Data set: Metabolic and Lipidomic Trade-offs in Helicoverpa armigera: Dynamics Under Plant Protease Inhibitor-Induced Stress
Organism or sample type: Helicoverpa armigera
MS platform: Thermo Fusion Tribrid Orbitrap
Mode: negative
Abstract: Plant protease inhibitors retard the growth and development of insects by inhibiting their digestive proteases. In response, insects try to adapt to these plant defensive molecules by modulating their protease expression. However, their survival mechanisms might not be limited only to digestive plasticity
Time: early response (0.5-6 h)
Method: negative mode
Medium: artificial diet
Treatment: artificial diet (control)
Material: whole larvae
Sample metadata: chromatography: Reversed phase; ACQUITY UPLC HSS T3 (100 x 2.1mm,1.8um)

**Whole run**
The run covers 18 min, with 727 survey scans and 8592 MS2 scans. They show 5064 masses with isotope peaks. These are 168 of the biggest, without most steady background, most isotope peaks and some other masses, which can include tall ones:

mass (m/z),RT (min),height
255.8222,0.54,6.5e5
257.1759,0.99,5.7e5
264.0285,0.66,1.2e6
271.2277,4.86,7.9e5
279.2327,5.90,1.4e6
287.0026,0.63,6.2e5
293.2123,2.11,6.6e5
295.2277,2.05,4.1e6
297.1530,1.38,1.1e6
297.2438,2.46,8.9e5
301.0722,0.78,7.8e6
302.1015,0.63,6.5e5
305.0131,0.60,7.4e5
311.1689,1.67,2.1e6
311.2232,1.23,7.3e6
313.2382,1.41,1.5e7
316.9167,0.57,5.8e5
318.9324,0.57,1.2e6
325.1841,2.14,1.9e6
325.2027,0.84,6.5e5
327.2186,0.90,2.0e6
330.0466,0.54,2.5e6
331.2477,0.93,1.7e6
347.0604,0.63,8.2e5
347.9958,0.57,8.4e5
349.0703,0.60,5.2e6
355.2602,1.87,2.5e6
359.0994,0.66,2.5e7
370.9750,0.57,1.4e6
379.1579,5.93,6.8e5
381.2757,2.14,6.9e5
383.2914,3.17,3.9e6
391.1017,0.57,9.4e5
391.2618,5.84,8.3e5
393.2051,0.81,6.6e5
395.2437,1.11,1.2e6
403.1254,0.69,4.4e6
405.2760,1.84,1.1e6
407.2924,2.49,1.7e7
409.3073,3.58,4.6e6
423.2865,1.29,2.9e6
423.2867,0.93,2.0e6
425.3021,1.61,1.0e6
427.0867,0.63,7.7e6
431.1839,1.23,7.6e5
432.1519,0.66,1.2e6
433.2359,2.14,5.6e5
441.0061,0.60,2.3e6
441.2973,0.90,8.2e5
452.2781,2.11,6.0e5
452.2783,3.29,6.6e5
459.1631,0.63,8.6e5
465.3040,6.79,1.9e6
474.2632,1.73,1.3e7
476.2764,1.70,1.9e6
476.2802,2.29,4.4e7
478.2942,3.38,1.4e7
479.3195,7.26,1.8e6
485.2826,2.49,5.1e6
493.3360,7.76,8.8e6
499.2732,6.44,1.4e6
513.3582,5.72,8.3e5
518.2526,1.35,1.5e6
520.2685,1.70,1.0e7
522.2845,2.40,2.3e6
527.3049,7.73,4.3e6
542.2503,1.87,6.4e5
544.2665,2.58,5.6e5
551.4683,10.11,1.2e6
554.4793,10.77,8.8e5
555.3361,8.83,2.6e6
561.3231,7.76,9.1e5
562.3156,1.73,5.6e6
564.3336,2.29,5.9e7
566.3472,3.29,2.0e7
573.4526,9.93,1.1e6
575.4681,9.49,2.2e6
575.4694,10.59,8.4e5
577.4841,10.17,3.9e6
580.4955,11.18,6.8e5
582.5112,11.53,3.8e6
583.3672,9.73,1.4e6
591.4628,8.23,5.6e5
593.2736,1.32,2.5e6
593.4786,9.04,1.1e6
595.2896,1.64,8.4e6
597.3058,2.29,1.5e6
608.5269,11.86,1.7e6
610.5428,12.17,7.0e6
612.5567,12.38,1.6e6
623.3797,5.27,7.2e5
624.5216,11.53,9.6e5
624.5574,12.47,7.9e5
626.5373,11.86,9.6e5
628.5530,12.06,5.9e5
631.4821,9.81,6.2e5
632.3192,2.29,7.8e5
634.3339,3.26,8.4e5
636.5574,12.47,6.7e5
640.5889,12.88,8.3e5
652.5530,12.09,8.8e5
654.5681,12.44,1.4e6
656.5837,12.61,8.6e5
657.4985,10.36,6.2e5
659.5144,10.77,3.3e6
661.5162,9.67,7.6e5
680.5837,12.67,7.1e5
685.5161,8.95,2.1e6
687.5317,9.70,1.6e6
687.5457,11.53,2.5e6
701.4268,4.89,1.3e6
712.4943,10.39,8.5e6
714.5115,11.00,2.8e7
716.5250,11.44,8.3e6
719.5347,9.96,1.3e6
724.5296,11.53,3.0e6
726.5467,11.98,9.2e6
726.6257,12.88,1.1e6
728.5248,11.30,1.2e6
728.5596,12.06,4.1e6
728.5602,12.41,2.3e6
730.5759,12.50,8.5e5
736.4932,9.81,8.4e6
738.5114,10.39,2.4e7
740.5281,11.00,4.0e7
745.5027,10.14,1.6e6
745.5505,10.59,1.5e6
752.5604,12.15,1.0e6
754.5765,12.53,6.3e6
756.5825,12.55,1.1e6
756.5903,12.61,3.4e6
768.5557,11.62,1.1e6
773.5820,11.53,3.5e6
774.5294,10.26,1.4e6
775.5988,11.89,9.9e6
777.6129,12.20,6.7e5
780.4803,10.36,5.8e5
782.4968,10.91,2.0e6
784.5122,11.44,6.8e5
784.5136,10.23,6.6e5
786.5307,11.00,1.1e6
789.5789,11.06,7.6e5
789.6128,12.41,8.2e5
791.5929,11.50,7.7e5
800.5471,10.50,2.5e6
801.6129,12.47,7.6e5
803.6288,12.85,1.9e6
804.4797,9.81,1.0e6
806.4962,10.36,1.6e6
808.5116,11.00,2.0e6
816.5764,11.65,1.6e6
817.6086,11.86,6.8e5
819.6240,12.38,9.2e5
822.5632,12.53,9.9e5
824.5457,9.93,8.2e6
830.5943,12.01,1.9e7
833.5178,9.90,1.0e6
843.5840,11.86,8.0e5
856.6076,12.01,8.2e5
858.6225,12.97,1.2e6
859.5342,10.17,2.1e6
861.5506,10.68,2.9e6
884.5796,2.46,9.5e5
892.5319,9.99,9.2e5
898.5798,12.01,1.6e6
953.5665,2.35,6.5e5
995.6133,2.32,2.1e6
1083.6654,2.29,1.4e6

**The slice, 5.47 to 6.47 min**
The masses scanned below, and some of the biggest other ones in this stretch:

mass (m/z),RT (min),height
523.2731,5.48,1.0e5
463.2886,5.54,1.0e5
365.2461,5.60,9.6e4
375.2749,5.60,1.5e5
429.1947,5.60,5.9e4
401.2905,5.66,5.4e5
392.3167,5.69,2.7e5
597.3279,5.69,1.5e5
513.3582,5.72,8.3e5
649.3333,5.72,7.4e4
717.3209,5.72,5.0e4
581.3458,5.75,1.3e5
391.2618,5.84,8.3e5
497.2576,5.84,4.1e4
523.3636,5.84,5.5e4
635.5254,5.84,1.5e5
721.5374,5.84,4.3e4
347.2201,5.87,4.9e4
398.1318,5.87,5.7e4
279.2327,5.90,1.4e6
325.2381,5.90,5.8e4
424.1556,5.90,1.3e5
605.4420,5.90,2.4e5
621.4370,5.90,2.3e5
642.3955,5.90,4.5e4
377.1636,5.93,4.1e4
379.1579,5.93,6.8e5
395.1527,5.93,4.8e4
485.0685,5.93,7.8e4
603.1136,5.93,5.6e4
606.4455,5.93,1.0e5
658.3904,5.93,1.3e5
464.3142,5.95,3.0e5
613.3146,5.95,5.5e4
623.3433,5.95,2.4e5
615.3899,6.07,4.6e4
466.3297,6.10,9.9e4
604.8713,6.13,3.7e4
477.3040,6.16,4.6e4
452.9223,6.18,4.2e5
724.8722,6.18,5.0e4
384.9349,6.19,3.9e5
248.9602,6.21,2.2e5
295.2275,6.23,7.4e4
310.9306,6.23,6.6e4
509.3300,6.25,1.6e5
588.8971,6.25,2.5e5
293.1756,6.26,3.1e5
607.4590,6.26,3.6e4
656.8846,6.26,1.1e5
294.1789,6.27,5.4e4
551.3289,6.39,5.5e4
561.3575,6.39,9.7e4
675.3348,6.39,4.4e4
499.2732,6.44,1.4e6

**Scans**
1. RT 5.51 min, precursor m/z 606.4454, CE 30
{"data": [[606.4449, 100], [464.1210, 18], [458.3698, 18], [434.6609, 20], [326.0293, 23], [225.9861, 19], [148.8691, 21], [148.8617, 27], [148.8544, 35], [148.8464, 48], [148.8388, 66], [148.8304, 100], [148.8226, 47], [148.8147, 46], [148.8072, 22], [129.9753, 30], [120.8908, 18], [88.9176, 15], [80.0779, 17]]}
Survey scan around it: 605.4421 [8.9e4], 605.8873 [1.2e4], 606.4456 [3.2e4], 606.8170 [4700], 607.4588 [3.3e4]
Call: Best ion formula, uncertain: C36H61O7-. The selected precursor is its M+1 isotope peak.

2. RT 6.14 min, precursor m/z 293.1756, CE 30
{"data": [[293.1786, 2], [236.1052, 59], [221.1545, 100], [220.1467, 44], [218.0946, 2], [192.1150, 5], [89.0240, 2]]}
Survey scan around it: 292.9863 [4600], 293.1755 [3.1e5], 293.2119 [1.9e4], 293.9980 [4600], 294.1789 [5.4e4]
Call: Formula only (level 4): ion C17H25O4-; adduct uncertain.
Assigned peaks:
  220.1467 C14H20O2-•
  221.1545 C14H21O2- (C3H4O2 lost)
  236.1052 C13H16O4-•
  293.1786 C17H25O4- precursor

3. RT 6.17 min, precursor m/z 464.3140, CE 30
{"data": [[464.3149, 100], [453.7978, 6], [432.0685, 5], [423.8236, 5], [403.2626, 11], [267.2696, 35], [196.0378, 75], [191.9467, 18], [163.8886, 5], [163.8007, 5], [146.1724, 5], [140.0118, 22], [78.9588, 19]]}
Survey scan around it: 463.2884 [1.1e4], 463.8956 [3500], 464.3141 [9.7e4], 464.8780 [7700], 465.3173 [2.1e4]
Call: The ion is C23H47NO6P-. Likely class: Glycerophospholipids.
Assigned peaks:
  78.9588 O3P-
  140.0118 C2H7NO4P-
  196.0378 C5H11NO5P-
  267.2696 C18H35O- (C5H12NO5P lost)
  403.2626 C21H40O5P- (C2H7NO lost)
  464.3149 C23H47NO6P- precursor

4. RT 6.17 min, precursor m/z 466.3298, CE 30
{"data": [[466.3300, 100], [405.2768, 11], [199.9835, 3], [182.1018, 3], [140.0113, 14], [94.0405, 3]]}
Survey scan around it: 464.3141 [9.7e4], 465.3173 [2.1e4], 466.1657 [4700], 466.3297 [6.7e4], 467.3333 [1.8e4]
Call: The ion is C23H49NO6P-.
Assigned peaks:
  140.0113 C2H7NO4P-
  405.2768 C21H42O5P- (C2H7NO lost)
  466.3300 C23H49NO6P- precursor

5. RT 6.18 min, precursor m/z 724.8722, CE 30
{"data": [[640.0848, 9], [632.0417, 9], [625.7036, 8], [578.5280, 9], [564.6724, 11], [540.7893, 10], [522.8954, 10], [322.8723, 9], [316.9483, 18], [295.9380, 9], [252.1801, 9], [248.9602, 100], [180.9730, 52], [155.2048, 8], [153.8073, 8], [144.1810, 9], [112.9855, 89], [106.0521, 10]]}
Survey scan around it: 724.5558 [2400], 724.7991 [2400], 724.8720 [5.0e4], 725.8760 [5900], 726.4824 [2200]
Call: Reads as salt cluster ion (C11H7O18F6Na8-).

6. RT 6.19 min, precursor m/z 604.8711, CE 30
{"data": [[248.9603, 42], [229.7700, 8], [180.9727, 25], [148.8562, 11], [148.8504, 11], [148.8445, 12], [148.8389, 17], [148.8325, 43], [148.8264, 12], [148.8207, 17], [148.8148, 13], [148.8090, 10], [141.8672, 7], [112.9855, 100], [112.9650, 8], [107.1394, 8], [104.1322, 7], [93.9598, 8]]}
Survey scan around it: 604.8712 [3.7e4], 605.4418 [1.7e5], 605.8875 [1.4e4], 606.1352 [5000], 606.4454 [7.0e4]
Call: Likely inorganic or metal-containing ion. The spectrum may be mixed.

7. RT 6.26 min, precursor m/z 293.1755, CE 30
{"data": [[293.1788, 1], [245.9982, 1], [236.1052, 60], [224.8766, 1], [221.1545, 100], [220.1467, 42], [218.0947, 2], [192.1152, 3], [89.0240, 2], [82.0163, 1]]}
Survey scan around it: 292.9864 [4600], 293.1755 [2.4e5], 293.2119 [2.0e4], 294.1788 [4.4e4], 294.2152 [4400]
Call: Precursor ion composition C17H25O4-; no structure assigned.
Assigned peaks:
  220.1467 C14H20O2-•
  221.1545 C14H21O2- (C3H4O2 lost)
  236.1052 C13H16O4-•
  293.1788 C17H25O4- precursor

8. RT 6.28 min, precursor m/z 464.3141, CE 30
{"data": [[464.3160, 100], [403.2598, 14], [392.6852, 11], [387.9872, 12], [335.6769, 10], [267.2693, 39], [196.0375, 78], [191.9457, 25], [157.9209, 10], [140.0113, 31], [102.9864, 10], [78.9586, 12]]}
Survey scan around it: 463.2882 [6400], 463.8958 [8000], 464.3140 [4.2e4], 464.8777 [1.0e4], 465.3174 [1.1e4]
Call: The ion is C23H47NO6P-.
Assigned peaks:
  78.9586 O3P-
  140.0113 C2H7NO4P-
  196.0375 C5H11NO5P-
  267.2693 C18H35O- (C5H12NO5P lost)
  403.2598 C21H40O5P- (C2H7NO lost)
  464.3160 C23H47NO6P- precursor

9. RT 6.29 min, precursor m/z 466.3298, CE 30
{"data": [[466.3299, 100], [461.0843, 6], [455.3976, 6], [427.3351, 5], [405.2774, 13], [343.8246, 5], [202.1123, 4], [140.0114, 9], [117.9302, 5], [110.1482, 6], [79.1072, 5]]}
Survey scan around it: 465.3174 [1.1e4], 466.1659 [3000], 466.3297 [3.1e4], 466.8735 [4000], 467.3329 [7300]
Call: Best ion formula, uncertain: C23H49NO6P-.

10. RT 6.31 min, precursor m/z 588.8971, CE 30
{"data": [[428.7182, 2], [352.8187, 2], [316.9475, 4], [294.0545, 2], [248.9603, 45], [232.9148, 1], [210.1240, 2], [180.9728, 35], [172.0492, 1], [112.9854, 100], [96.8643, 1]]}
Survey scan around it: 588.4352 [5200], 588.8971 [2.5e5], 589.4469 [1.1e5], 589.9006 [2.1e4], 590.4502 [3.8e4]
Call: Likely inorganic or metal-containing ion.

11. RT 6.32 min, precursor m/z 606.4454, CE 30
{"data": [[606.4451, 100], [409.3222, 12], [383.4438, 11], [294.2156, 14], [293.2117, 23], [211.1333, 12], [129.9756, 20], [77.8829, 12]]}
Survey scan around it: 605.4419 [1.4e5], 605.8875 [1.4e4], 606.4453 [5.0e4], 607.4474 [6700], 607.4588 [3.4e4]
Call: Best ion formula, uncertain: C36H61O7-. The selected precursor is its M+1 isotope peak.

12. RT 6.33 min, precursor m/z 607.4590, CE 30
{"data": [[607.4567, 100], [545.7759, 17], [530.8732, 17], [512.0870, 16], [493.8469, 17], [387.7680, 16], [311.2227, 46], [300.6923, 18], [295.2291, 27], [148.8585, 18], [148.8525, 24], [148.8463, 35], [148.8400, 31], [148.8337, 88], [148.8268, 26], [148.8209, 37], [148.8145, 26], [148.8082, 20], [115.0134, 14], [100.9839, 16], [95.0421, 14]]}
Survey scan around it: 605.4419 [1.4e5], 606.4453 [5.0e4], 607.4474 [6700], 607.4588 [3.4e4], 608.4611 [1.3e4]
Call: Best ion formula, uncertain: C36H63O7-. This scan alone may not settle the call. Much of the strong signal is not assigned to this ion.

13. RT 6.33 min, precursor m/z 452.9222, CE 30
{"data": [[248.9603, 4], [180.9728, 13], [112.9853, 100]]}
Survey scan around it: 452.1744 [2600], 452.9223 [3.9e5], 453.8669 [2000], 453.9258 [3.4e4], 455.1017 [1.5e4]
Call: Reads as salt cluster ion (C7H7O14Na6-).

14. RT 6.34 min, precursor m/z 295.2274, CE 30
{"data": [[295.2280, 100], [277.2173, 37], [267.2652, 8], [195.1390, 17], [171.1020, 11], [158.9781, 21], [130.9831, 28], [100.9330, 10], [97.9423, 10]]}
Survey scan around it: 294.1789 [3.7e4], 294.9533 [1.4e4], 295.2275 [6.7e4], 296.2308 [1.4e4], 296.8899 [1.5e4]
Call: The ion is C18H31O3-.

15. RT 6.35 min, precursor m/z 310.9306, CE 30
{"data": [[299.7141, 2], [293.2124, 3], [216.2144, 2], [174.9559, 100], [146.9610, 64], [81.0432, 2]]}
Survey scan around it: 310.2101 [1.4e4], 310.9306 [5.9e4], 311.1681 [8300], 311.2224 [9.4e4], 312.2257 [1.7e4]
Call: Likely inorganic or metal-containing ion. The spectrum may be mixed.

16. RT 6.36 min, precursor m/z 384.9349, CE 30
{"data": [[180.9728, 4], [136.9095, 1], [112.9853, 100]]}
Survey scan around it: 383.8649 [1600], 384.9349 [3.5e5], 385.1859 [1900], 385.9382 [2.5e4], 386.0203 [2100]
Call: Reads as salt cluster ion (C6O6F9Na2-).

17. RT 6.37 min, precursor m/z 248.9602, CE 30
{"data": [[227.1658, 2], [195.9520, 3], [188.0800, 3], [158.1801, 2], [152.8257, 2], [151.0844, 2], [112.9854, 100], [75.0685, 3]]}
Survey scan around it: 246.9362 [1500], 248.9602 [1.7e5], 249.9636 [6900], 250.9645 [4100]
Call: Likely inorganic or metal-containing ion.

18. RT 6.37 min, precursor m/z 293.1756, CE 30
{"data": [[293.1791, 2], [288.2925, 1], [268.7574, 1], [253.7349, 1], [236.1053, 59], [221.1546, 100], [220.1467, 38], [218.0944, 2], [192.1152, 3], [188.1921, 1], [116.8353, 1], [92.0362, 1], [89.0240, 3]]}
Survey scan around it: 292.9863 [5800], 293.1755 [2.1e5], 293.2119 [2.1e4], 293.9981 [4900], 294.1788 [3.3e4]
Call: Precursor ion composition C17H25O4-; no structure assigned.
Assigned peaks:
  220.1467 C14H20O2-•
  221.1546 C14H21O2- (C3H4O2 lost)
  236.1053 C13H16O4-•
  293.1791 C17H25O4- precursor

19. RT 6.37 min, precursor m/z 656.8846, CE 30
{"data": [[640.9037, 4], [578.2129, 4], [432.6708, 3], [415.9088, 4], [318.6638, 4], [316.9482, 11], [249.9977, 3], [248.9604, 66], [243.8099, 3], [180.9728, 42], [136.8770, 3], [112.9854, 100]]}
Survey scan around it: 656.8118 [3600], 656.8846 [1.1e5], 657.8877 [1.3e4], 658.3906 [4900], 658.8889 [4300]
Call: Likely inorganic or metal-containing ion.

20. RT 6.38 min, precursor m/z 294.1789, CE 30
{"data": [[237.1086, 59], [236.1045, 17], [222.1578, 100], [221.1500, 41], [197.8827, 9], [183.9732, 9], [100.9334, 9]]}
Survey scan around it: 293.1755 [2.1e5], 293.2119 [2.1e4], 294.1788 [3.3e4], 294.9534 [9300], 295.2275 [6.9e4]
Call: The ion is C17H25O4-. The selected precursor is its M+1 isotope peak.

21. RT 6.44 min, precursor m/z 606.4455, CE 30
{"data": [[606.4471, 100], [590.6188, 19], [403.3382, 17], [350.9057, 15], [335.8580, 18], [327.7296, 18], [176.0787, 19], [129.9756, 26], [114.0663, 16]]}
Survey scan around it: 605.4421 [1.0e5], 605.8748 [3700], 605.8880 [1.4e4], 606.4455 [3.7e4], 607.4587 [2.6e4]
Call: Best ion formula, uncertain: C36H61O7-. The selected precursor is its M+1 isotope peak.

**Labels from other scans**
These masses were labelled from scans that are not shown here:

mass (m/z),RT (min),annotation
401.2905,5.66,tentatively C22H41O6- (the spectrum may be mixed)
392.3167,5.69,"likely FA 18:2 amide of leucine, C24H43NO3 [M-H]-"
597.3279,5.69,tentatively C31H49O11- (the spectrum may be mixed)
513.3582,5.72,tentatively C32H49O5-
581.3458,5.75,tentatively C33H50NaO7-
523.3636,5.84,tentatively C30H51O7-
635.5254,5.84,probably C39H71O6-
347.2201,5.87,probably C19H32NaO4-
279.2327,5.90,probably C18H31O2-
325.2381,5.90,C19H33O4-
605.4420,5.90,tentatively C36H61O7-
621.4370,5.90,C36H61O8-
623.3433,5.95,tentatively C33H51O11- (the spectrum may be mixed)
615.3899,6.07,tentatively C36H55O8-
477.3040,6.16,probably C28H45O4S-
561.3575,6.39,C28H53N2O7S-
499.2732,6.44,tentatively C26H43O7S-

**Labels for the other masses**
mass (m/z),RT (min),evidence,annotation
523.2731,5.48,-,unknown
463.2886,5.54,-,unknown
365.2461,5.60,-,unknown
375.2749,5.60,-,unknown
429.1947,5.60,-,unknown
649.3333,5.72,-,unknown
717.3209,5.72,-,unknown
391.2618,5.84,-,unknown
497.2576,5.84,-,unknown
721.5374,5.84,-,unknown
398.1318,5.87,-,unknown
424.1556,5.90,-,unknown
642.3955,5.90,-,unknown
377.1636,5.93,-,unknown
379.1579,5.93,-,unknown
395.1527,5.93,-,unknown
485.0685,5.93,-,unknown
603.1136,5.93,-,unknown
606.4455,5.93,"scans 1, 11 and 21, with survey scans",probably an isotope peak of 605.4420
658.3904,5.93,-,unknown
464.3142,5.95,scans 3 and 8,C23H47NO6P-
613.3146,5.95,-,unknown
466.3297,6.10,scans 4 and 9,C23H49NO6P-
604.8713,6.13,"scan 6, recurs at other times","probably an inorganic or metal-containing ion (perhaps background, or a peak's tail)"
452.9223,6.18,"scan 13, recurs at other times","probably a salt cluster ion (perhaps background, or a peak's tail)"
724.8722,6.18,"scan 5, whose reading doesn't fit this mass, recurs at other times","unknown (perhaps background, or a peak's tail)"
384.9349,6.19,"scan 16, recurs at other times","probably a salt cluster ion (perhaps background, or a peak's tail)"
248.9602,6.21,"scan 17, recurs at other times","probably an inorganic or metal-containing ion (perhaps background, or a peak's tail)"
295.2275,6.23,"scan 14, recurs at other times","probably C18H31O3- (perhaps background, or a peak's tail)"
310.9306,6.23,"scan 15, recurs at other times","probably an inorganic or metal-containing ion (perhaps background, or a peak's tail)"
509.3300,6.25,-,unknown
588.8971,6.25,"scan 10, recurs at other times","probably an inorganic or metal-containing ion (perhaps background, or a peak's tail)"
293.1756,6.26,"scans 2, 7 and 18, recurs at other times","C17H25O4- (perhaps background, or a peak's tail)"
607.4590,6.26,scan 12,tentatively C36H63O7- (the spectrum may be mixed)
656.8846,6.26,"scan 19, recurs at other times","probably an inorganic or metal-containing ion (perhaps background, or a peak's tail)"
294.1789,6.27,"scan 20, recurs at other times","perhaps an isotope peak of C17H25O4- (perhaps background, or a peak's tail)"
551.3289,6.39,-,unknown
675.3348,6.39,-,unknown